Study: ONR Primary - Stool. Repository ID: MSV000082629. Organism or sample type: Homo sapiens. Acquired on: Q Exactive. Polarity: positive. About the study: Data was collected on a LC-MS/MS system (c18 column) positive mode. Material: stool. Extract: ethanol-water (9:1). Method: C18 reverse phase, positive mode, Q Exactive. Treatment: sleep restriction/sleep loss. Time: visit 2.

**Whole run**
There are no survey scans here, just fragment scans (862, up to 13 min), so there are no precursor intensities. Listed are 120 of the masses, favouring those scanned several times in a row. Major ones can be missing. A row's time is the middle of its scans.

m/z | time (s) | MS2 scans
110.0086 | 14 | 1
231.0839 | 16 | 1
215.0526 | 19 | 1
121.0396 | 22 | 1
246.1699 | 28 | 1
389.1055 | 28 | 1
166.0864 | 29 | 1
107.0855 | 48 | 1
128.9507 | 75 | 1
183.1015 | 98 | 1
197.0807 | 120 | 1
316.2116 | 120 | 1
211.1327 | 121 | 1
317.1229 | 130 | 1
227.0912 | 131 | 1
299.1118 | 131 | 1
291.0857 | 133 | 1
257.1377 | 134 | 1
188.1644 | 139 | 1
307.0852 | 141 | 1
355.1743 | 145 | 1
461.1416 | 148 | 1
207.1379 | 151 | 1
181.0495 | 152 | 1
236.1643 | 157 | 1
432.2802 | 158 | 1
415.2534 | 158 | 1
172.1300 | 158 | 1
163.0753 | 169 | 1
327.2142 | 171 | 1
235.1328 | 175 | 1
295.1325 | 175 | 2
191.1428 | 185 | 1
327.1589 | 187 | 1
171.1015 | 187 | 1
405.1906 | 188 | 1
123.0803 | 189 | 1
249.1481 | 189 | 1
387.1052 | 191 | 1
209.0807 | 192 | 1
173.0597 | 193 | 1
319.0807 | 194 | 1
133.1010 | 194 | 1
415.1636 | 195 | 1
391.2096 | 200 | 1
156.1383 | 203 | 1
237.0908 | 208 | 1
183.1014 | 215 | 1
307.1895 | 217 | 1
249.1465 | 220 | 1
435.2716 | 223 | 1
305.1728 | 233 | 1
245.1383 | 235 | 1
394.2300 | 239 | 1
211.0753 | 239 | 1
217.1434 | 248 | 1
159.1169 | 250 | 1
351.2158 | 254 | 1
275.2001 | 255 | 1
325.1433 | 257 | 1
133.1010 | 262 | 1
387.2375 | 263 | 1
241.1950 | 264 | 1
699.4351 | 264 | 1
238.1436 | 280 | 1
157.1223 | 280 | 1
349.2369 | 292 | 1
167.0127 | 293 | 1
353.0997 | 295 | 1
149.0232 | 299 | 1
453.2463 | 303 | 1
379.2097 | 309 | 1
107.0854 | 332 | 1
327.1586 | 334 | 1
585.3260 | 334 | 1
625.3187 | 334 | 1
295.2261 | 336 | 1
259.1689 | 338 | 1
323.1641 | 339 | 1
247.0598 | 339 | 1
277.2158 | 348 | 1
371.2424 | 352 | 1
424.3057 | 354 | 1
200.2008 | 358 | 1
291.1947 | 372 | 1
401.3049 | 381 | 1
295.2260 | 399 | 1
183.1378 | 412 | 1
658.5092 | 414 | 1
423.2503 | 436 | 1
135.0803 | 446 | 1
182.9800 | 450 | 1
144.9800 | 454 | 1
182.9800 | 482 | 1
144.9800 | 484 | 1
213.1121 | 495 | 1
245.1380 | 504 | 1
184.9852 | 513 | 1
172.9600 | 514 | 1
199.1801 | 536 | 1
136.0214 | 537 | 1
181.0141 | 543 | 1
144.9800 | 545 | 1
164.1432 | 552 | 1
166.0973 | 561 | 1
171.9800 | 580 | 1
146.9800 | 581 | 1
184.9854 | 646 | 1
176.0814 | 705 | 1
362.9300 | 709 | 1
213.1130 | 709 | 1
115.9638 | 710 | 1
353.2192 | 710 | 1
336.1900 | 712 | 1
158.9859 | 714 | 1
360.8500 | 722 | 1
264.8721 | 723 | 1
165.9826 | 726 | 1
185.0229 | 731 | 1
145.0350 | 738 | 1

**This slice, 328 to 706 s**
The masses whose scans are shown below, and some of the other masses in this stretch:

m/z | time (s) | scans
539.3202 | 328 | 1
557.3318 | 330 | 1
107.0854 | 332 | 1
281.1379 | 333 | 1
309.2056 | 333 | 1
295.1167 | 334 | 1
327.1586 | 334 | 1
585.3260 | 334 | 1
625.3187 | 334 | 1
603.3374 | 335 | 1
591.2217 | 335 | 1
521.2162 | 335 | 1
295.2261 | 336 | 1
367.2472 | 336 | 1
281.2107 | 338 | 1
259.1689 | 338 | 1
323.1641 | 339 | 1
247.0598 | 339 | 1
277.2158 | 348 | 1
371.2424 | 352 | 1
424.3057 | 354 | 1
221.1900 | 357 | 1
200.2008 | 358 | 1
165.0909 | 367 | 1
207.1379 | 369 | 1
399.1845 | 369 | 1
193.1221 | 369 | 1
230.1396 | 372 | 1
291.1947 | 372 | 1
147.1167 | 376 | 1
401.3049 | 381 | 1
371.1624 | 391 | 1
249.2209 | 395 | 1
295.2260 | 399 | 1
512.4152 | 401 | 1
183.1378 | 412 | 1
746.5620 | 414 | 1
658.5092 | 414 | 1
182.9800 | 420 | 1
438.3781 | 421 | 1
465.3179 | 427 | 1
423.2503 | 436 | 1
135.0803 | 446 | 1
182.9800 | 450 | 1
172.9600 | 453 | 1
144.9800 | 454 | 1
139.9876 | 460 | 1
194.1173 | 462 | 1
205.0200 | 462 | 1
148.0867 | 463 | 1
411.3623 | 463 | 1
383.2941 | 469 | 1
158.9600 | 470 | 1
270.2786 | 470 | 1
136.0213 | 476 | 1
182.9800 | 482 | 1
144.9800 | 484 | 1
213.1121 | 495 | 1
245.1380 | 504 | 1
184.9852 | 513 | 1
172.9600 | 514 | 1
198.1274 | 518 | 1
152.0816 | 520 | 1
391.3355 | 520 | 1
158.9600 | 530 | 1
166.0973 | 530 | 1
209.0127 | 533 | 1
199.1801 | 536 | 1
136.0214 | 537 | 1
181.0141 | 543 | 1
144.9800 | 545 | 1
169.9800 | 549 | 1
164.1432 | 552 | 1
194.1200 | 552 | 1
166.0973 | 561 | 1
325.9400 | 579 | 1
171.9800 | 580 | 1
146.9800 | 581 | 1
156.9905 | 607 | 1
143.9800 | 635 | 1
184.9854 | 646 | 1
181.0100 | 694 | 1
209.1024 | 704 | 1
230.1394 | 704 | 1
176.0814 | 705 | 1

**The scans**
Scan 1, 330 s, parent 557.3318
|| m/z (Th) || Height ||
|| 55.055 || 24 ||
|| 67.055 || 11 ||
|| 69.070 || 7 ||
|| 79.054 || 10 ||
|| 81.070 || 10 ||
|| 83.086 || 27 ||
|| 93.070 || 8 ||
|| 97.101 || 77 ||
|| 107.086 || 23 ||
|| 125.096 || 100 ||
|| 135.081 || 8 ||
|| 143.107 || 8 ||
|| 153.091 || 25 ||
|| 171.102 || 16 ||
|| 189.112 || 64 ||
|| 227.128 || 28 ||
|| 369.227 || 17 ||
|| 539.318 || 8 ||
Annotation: Composition C29H49O10+; not identified further.
Peak formulas, by exact mass:
369.227 = C20H33O6+
227.128 = C12H19O4+
189.112 = C9H17O4+
171.102 = C9H15O3+
153.091 = C9H13O2+
143.107 = C8H15O2+
135.081 = C9H11O+
125.096 = C8H13O+
107.086 = C8H11+
97.101 = C7H13+
93.070 = C7H9+
83.086 = C6H11+
81.070 = C6H9+
79.054 = C6H7+
69.070 = C5H9+
67.055 = C5H7+
55.055 = C4H7+

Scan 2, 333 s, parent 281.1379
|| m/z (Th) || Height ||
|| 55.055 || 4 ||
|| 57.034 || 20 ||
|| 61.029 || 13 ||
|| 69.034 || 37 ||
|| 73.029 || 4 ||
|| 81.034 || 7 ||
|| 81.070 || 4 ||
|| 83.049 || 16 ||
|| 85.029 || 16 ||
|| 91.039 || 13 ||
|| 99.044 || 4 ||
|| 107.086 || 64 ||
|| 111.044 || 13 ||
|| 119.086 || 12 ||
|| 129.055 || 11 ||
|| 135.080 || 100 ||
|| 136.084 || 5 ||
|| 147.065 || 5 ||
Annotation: Composition C15H21O5+; not identified further.
Possible structures for C15H22O6 [M+H-H2O]+ (probability):
Cc1ccc(C2OC(CO)C(O)C(C(O)CO)O2)cc1C 27%
Cc1ccc(C2OCC(O)C(C(O)C(O)CO)O2)cc1C 9%
Cc1ccc(C2OCC(O)C(C(O)C(O)CO)O2)c(C)c1 7%
not listed 57%
Peak formulas, by exact mass:
147.065 = C6H11O4+
135.080 = C9H11O+
129.055 = C6H9O3+
119.086 = C9H11+
111.044 = C6H7O2+
107.086 = C8H11+
99.044 = C5H7O2+
91.039 = C3H7O3+
85.029 = C4H5O2+
83.049 = C5H7O+
81.070 = C6H9+
81.034 = C5H5O+
73.029 = C3H5O2+
69.034 = C4H5O+
61.029 = C2H5O2+
57.034 = C3H5O+
55.055 = C4H7+

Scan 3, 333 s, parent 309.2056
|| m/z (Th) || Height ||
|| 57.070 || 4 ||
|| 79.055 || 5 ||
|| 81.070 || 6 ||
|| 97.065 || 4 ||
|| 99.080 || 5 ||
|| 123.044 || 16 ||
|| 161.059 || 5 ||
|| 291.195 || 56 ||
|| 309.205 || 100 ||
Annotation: Composition C18H29O4+; not identified further.
Possible structures for C18H28O4 [M+H]+ (probability):
2,4-dihydroxy-6-undecylbenzoic acid, CCCCCCCCCCCc1cc(O)cc(O)c1C(=O)O 32%
6-heptyl-3-hexanoyl-4-hydroxypyran-2-one, CCCCCCCc1cc(O)c(C(=O)CCCCC)c(=O)o1 4%
not listed 64%
Peak formulas, by exact mass:
309.205 = C18H29O4+ (precursor)
291.195 = C18H27O3+ loss of H2O
161.059 = C10H9O2+
123.044 = C7H7O2+
99.080 = C6H11O+
97.065 = C6H9O+
81.070 = C6H9+
79.055 = C6H7+
57.070 = C4H9+

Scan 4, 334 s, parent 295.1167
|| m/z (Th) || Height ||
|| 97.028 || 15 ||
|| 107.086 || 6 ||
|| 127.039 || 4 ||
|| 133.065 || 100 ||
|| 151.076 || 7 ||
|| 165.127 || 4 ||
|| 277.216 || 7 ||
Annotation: Composition C15H19O6+; not identified further.
Peak formulas, by exact mass:
165.127 = C11H17O+
151.076 = C9H11O2+
133.065 = C9H9O+
127.039 = C6H7O3+
107.086 = C8H11+
97.028 = C5H5O2+

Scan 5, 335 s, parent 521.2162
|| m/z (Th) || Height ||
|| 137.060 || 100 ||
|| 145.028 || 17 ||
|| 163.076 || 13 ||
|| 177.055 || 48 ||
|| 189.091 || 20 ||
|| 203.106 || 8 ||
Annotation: C30H33O8+; most likely C30H32O8 as [M+H]+. No structure assigned.
Peak formulas, by exact mass:
203.106 = C13H15O2+
189.091 = C12H13O2+
177.055 = C10H9O3+
163.076 = C10H11O2+
145.028 = C9H5O2+
137.060 = C8H9O2+

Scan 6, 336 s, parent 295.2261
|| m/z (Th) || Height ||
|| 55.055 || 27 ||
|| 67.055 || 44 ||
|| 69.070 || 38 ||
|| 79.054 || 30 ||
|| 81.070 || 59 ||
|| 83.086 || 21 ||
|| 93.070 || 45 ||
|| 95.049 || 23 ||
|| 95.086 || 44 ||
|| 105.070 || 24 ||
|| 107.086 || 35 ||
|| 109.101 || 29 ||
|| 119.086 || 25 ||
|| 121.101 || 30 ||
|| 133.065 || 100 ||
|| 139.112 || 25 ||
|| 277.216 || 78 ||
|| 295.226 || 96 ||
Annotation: Composition C18H31O3+; not identified further.
Peak formulas, by exact mass:
295.226 = C18H31O3+ (precursor)
277.216 = C18H29O2+ loss of H2O
139.112 = C9H15O+
133.065 = C9H9O+
121.101 = C9H13+
119.086 = C9H11+
109.101 = C8H13+
107.086 = C8H11+
105.070 = C8H9+
95.086 = C7H11+
95.049 = C6H7O+
93.070 = C7H9+
83.086 = C6H11+
81.070 = C6H9+
79.054 = C6H7+
69.070 = C5H9+
67.055 = C5H7+
55.055 = C4H7+

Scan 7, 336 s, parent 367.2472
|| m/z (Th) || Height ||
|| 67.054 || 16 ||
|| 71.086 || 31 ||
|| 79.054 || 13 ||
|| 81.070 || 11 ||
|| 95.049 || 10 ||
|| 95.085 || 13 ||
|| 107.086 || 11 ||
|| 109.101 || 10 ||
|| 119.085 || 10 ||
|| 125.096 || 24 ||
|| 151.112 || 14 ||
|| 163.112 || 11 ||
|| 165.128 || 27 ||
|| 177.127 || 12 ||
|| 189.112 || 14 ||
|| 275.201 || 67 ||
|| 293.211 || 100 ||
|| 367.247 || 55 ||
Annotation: Composition C21H35O5+; not identified further.
Peak formulas, by exact mass:
367.247 = C21H35O5+ (precursor)
293.211 = C18H29O3+ loss of C3H6O2
275.201 = C18H27O2+ loss of C3H8O3
189.112 = C9H17O4+
177.127 = C12H17O+
165.128 = C11H17O+
163.112 = C11H15O+
151.112 = C10H15O+
125.096 = C8H13O+
119.085 = C9H11+
109.101 = C8H13+
107.086 = C8H11+
95.085 = C7H11+
95.049 = C6H7O+
81.070 = C6H9+
79.054 = C6H7+
71.086 = C5H11+
67.054 = C5H7+

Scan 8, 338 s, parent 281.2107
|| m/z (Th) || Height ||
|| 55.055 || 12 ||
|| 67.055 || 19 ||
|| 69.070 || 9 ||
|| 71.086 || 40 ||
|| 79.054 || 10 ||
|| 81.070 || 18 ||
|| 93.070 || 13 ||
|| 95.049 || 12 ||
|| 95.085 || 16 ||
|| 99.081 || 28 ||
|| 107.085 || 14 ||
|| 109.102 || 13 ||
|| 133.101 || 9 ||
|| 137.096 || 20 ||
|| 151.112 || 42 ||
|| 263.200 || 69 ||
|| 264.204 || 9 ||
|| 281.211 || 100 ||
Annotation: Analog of FA 18:3;O; mass difference -14.0157, -CH2. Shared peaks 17, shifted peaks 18. That gives C17H28O3 ([M+H]+). Likely change: one CH2 fewer (demethylated form or lower homolog). Treat the relationship as a lead only.
Peak formulas, by exact mass:
281.211 = C17H29O3+ (precursor)
263.200 = C17H27O2+ loss of H2O
151.112 = C10H15O+
137.096 = C9H13O+
133.101 = C10H13+
109.102 = C8H13+
107.085 = C8H11+
99.081 = C6H11O+
95.085 = C7H11+
95.049 = C6H7O+
93.070 = C7H9+
81.070 = C6H9+
79.054 = C6H7+
71.086 = C5H11+
69.070 = C5H9+
67.055 = C5H7+
55.055 = C4H7+

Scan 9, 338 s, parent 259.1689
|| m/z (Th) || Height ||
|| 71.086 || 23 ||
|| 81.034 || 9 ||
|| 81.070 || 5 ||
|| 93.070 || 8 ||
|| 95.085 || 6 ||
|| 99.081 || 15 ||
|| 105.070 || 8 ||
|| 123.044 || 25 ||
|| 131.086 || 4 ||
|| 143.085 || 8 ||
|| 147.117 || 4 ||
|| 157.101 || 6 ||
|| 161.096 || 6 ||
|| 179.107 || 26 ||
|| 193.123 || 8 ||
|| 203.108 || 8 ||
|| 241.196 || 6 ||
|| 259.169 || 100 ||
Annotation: Composition C17H23O2+; not identified further.
Peak formulas, by exact mass:
259.169 = C17H23O2+ (precursor)
193.123 = C12H17O2+ loss of C5H6
179.107 = C11H15O2+ loss of C6H8
161.096 = C11H13O+ loss of C6H10O
157.101 = C12H13+
147.117 = C11H15+
143.085 = C11H11+
131.086 = C10H11+
123.044 = C7H7O2+
105.070 = C8H9+
99.081 = C6H11O+
95.085 = C7H11+
93.070 = C7H9+
81.070 = C6H9+
81.034 = C5H5O+
71.086 = C5H11+

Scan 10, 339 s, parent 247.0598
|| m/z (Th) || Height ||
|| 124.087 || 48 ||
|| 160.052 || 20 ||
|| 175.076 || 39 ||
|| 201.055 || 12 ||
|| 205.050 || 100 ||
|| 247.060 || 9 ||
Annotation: Composition C13H11O5+; not identified further.
Peak formulas, by exact mass:
247.060 = C13H11O5+ (precursor)
205.050 = C11H9O4+ loss of C2H2O
201.055 = C12H9O3+ loss of CH2O2
175.076 = C11H11O2+ loss of C2O3
160.052 = C10H8O2+•

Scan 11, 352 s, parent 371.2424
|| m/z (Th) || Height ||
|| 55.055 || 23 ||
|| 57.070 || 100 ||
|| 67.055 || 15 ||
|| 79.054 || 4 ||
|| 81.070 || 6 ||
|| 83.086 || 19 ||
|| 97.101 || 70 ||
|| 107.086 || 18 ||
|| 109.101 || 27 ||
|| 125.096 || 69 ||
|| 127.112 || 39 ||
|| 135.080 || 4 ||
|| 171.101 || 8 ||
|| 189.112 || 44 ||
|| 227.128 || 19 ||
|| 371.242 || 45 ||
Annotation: Ion formula probably C20H35O6+.
Peak formulas, by exact mass:
371.242 = C20H35O6+ (precursor)
227.128 = C12H19O4+
189.112 = C9H17O4+
171.101 = C9H15O3+
135.080 = C9H11O+
127.112 = C8H15O+
125.096 = C8H13O+
109.101 = C8H13+
107.086 = C8H11+
97.101 = C7H13+
83.086 = C6H11+
81.070 = C6H9+
79.054 = C6H7+
67.055 = C5H7+
57.070 = C4H9+
55.055 = C4H7+

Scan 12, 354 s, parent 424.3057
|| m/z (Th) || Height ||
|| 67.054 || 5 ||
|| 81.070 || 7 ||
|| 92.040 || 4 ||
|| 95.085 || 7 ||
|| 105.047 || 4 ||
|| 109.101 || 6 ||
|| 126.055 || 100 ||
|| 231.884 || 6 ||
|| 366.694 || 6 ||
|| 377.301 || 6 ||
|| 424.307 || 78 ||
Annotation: C24H42NO5+; most likely C24H41NO5 as [M+H]+. No structure assigned.
Peak formulas, by exact mass:
424.307 = C24H42NO5+ (precursor)
126.055 = C6H8NO2+
109.101 = C8H13+
95.085 = C7H11+
81.070 = C6H9+
67.054 = C5H7+

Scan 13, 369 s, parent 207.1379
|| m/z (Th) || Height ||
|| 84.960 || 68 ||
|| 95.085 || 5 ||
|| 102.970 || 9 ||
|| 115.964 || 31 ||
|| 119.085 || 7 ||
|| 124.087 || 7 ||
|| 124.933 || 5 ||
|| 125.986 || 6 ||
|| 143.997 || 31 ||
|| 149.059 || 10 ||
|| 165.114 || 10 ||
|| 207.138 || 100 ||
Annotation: Composition C13H19O2+; not identified further. A better scan would help confirm this. Some main peaks are unassigned, so the spectrum may be mixed.

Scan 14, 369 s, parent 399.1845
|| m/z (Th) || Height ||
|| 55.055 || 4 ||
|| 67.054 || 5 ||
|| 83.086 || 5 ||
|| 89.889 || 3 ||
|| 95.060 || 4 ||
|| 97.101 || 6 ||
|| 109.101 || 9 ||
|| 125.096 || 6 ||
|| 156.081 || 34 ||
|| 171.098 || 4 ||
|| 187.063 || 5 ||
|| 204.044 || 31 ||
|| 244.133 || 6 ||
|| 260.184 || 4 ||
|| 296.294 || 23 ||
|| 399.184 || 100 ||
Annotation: Small ions: 156.081 C11H10N+, 109.101 C8H13+, 97.101 C7H13+, 95.060 C5H7N2+, 83.086 C6H11+, 67.054 C5H7+, 55.055 C4H7+.

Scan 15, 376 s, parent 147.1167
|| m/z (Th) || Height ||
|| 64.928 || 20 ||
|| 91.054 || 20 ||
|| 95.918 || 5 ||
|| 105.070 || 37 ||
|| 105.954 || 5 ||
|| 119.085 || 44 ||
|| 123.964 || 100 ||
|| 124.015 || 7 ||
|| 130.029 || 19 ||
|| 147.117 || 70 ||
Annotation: Ion formula probably C11H15+.

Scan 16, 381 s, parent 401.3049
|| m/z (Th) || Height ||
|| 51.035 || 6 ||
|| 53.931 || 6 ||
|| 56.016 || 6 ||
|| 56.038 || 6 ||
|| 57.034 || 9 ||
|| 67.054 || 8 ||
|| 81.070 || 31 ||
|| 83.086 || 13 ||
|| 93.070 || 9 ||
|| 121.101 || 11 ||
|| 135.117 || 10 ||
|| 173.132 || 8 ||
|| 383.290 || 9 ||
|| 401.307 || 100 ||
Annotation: C26H41O3+; most likely C26H40O3 as [M+H]+. No structure assigned.
Possible structures for C26H40O3 [M+H]+ (probability):
Mesabolone, COC1(OC2CCC3C4CCC5CC(=O)C=CC5(C)C4CCC23C)CCCCC1 28%
CC(=O)C12CCCCC1CC1C3CC(C)C4(O)CC(=O)CCC4(C)C3CCC12C 11%
CC(=O)C1=CCC2C3(C)CCC4C(C)(C)CCCC4(C)C3CC(O)C2(C)C1C=O 5%
not listed 56%
Peak formulas, by exact mass:
401.307 = C26H41O3+ (precursor)
173.132 = C13H17+
135.117 = C10H15+
121.101 = C9H13+
93.070 = C7H9+
83.086 = C6H11+
81.070 = C6H9+
67.054 = C5H7+
57.034 = C3H5O+

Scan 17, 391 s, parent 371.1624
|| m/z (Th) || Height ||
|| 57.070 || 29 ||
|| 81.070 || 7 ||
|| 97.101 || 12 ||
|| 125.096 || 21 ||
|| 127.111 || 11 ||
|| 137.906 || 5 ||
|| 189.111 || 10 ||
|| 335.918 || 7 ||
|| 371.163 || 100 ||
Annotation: Small ions: 125.096 C8H13O+, 97.101 C7H13+, 81.070 C6H9+, 57.070 C4H9+. Tentative formulas, best first: C25H23O3+, score 0.11.

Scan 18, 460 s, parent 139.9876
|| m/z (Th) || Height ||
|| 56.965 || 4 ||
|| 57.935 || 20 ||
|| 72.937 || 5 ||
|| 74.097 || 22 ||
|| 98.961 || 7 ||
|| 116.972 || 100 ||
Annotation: Likely inorganic or metal-containing ion.

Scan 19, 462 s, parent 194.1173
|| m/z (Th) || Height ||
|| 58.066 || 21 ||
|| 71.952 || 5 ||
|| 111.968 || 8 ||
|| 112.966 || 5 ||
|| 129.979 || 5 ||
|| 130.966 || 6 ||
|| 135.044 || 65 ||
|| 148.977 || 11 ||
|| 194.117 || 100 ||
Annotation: C11H16NO2+; most likely C11H16NO2 as [M]+. No structure assigned.
Possible structures for C11H16NO2 [M]+ (probability):
(4-carboxyphenyl)methyl-trimethylazanium, C[N+](C)(C)Cc1ccc(C(=O)O)cc1 53%
not listed 47%
Peak formulas, by exact mass:
194.117 = C11H16NO2+ (precursor)
135.044 = C8H7O2+ loss of C3H9N
58.066 = C3H8N+

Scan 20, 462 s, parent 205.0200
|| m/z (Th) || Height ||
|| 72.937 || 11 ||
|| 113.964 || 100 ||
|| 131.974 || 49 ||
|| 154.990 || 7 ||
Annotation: Likely inorganic or metal-containing ion.

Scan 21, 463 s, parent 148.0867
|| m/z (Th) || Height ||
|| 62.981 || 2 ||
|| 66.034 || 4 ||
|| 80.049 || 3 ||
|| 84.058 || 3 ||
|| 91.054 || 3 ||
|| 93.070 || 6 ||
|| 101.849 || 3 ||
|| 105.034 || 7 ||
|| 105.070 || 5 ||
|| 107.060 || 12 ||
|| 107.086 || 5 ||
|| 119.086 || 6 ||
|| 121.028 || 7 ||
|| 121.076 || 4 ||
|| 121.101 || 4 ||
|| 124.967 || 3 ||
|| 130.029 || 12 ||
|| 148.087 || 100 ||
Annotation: Composition C8H10N3+; not identified further.

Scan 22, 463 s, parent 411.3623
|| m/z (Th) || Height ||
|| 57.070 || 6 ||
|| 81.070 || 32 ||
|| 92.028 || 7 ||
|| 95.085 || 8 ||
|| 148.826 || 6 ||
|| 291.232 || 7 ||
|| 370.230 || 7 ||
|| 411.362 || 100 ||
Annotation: Ion formula probably C29H47O+.
Possible structures for C29H46O [M+H]+ (probability):
CCC(C=CC(C)C1CCC2C3CC(=O)C4=CCCCC4(C)C3CCC12C)C(C)C 20%
Stigmasta-3,5-dien-7-one, CCC(CCC(C)C1CCC2C3C(=O)C=C4C=CCCC4(C)C3CCC12C)C(C)C 12%
C=C1C(=O)CC2CCC3(C)C4CCC5(C)C(C(C)CCCC(C)C)CCC5C4CC123 5%
stigmast-1,4-dien-3-one, CCC(CCC(C)C1CCC2C3CCC4=CC(=O)C=CC4(C)C3CCC12C)C(C)C 4%
not listed 59%
Peak formulas, by exact mass:
411.362 = C29H47O+ (precursor)
95.085 = C7H11+
81.070 = C6H9+
57.070 = C4H9+

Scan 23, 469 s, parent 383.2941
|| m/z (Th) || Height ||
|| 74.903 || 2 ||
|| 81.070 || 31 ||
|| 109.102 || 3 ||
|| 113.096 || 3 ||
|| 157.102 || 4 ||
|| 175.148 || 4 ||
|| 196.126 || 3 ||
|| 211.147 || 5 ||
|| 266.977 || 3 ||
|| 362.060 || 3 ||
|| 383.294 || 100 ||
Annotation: Ion formula probably C26H39O2+.
Possible structures (probability):
1,4-bis(3,7-dimethylocta-2,6-dienoxy)benzene, CC(C)=CCCC(C)=CCOc1ccc(OCC=C(C)CCC=C(C)C)cc1 as [M+H]+ 20%
Inecalcitol, CC(CC#CC(C)(C)O)C1CCC2C(=CC=C3CC(O)CC(O)C3)CCCC21C as [M+H-H2O]+ 6%
Mesabolone, COC1(OC2CCC3C4CCC5CC(=O)C=CC5(C)C4CCC23C)CCCCC1 as [M+H-H2O]+ 5%
not listed 69%
Peak formulas, by exact mass:
383.294 = C26H39O2+ (precursor)
211.147 = C16H19+
175.148 = C13H19+
157.102 = C12H13+
113.096 = C7H13O+
109.102 = C8H13+
81.070 = C6H9+

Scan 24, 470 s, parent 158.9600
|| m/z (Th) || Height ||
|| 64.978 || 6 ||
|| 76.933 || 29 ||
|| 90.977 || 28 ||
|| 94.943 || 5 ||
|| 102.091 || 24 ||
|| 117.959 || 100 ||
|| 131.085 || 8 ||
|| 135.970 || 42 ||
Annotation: Likely inorganic or metal-containing ion.

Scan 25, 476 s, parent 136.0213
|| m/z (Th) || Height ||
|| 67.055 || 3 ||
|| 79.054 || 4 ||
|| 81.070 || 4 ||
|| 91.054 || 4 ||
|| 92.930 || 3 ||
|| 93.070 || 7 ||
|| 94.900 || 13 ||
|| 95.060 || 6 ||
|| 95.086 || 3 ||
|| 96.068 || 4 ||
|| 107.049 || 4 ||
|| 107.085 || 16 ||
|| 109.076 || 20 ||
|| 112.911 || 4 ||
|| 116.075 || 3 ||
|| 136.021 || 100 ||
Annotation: Unknown.

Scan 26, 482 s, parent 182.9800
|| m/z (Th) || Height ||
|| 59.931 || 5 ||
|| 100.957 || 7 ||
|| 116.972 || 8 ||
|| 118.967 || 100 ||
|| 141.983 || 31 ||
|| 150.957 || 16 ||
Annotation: Likely inorganic or metal-containing ion.

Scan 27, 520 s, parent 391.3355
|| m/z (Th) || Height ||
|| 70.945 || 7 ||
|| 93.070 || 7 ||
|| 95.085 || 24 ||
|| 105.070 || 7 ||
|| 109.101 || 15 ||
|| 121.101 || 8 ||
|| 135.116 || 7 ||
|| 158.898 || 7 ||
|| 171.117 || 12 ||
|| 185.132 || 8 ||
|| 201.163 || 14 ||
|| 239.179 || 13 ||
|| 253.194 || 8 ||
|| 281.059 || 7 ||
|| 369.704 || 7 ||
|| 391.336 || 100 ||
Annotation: Ion formula probably C29H43+.
Peak formulas, by exact mass:
391.336 = C29H43+ (precursor)
253.194 = C19H25+
239.179 = C18H23+
185.132 = C14H17+
171.117 = C13H15+
135.116 = C10H15+
121.101 = C9H13+
109.101 = C8H13+
105.070 = C8H9+
95.085 = C7H11+
93.070 = C7H9+

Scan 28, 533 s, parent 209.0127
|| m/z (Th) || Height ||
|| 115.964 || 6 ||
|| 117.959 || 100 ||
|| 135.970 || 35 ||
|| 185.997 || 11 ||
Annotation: Likely inorganic or metal-containing ion.

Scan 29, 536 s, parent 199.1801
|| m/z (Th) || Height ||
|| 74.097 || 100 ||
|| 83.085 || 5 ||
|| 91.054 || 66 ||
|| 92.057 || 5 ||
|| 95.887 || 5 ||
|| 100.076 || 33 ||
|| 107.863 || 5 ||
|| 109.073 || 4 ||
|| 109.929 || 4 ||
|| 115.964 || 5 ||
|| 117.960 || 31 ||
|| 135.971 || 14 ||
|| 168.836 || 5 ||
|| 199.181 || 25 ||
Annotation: C11H23N2O+; most likely C11H22N2O as [M+H]+. No structure assigned. Likely class: Organic carbonic acids and derivatives.
Possible structures for C11H22N2O [M+H]+ (probability):
3-cyclohexyl-1,1-diethylurea, CCN(CC)C(=O)NC1CCCCC1 38%
not listed 62%
Peak formulas, by exact mass:
199.181 = C11H23N2O+ (precursor)
100.076 = C5H10NO+ loss of C6H13N
91.054 = C7H7+
83.085 = C6H11+
74.097 = C4H12N+

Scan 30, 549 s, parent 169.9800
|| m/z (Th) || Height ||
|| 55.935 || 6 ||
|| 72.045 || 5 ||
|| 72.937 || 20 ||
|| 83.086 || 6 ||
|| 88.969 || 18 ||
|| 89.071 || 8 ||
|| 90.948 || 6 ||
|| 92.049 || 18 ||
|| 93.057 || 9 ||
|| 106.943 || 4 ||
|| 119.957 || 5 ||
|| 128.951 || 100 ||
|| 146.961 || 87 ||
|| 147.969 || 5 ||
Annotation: Likely inorganic or metal-containing ion.

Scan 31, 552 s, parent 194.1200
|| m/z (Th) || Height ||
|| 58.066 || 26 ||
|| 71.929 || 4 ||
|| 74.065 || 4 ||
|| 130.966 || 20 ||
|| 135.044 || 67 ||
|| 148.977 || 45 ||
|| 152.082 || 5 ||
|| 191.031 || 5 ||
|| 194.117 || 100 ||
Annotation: C11H16NO2+; most likely C11H15NO2 as [M+H]+. No structure assigned.
Possible structures for C11H15NO2 [M+H]+ (probability):
Butyl 4-aminobenzoate, CCCCOC(=O)c1ccc(N)cc1 7%
CNC(C)Cc1cccc(C(=O)O)c1 (in silico) 3%
1,3-Benzodioxolylbutanamine, CCC(N)Cc1ccc2c(c1)OCO2 3%
not listed 87%
Peak formulas, by exact mass:
194.117 = C11H16NO2+ (precursor)
135.044 = C8H7O2+ loss of C3H9N
58.066 = C3H8N+

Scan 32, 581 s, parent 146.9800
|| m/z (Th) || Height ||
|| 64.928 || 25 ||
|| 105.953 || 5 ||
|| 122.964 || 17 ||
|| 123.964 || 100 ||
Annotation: Likely inorganic or metal-containing ion.

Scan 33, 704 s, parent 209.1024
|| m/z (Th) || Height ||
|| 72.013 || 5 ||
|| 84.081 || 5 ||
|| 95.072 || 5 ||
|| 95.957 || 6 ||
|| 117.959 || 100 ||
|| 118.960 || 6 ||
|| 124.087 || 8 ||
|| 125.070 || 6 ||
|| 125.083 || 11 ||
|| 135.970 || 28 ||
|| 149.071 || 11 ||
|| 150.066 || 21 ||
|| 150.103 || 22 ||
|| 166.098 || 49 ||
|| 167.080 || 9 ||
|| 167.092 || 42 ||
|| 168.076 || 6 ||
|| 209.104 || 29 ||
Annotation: Composition C9H13N4O2+; not identified further.
Possible structures for C9H12N4O2 [M+H]+ (probability):
N-(2-acetamido-6-methylpyrimidin-4-yl)acetamide, CC(=O)Nc1cc(C)nc(NC(C)=O)n1 10%
not listed 90%
Peak formulas, by exact mass:
209.104 = C9H13N4O2+ (precursor)
168.076 = C7H10N3O2+ loss of C2H3N
167.092 = C7H11N4O+ loss of C2H2O
167.080 = C8H11N2O2+ loss of CH2N2
166.098 = C8H12N3O+ loss of HNCO
150.103 = C8H12N3+ loss of CHNO2
150.066 = C7H8N3O+ loss of C2H5NO
149.071 = C8H9N2O+ loss of CH4N2O
125.083 = C5H9N4+ loss of C4H4O2
125.070 = C6H9N2O+ loss of C3H4N2O
124.087 = C6H10N3+ loss of C3H3NO2
84.081 = C5H10N+

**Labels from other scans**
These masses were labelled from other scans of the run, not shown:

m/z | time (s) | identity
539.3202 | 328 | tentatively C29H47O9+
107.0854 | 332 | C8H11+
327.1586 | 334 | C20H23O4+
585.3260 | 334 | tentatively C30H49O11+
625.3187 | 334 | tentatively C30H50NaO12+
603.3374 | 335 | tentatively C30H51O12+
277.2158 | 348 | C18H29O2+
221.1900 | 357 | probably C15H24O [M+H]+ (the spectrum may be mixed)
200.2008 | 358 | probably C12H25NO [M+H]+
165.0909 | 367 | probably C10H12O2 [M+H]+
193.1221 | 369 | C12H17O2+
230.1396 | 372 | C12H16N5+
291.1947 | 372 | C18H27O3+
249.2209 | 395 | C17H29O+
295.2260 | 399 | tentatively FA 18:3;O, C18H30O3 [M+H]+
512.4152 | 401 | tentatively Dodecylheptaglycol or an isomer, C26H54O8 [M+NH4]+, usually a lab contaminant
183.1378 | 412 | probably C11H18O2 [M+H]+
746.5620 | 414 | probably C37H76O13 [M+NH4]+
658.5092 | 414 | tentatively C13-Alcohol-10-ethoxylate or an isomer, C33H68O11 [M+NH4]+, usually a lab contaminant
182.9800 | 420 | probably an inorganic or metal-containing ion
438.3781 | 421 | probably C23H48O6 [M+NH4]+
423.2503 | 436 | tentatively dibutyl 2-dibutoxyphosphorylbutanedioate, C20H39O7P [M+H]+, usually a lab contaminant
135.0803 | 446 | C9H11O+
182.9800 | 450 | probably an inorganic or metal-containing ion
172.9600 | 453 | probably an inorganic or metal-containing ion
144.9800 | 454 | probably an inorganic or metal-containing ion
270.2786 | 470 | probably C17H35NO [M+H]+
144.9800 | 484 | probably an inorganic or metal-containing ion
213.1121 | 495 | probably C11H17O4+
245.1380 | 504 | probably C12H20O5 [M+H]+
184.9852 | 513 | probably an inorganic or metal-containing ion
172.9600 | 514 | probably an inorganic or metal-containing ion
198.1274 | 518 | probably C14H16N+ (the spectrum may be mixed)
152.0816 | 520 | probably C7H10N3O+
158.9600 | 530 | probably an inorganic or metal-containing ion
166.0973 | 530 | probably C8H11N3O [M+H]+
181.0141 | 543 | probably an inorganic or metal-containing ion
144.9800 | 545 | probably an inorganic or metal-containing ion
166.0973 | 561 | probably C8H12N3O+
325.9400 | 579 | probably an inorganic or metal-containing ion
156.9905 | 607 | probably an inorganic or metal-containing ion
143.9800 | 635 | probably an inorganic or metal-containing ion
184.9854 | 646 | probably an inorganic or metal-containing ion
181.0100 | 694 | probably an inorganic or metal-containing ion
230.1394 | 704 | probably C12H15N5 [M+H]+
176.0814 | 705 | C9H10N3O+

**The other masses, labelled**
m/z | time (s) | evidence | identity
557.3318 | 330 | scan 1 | C29H49O10+
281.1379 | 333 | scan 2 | C15H21O5+
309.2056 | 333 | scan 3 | C18H29O4+
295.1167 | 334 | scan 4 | C15H19O6+
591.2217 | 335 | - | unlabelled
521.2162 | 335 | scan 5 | probably C30H32O8 [M+H]+
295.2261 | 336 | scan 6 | C18H31O3+
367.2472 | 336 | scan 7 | C21H35O5+
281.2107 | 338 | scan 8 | probably C17H28O3 [M+H]+
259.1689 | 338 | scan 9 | C17H23O2+
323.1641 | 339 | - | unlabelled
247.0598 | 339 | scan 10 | C13H11O5+
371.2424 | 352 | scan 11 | tentatively C20H35O6+
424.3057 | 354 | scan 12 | probably C24H41NO5 [M+H]+
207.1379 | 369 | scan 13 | probably C13H19O2+ (the spectrum may be mixed)
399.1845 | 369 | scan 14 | unlabelled
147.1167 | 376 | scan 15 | tentatively C11H15+
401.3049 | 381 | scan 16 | probably C26H40O3 [M+H]+
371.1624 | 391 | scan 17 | unlabelled
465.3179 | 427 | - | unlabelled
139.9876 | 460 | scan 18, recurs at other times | probably an inorganic or metal-containing ion (perhaps background, or a peak's tail)
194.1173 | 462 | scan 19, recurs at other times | probably C11H16NO2 [M]+ (perhaps background, or a peak's tail)
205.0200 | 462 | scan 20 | probably an inorganic or metal-containing ion
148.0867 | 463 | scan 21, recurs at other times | probably C8H10N3+ (perhaps background, or a peak's tail)
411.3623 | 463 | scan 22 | tentatively C29H47O+
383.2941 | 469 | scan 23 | tentatively C26H39O2+
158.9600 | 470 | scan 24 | probably an inorganic or metal-containing ion
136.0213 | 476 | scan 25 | unlabelled
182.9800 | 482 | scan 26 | probably an inorganic or metal-containing ion
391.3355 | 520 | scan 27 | tentatively C29H43+
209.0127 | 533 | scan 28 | probably an inorganic or metal-containing ion
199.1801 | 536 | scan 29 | probably C11H22N2O [M+H]+
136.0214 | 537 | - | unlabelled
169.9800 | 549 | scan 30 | probably an inorganic or metal-containing ion
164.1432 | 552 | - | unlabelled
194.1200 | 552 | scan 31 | probably C11H15NO2 [M+H]+
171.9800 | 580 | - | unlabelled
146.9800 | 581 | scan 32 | probably an inorganic or metal-containing ion
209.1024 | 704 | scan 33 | C9H13N4O2+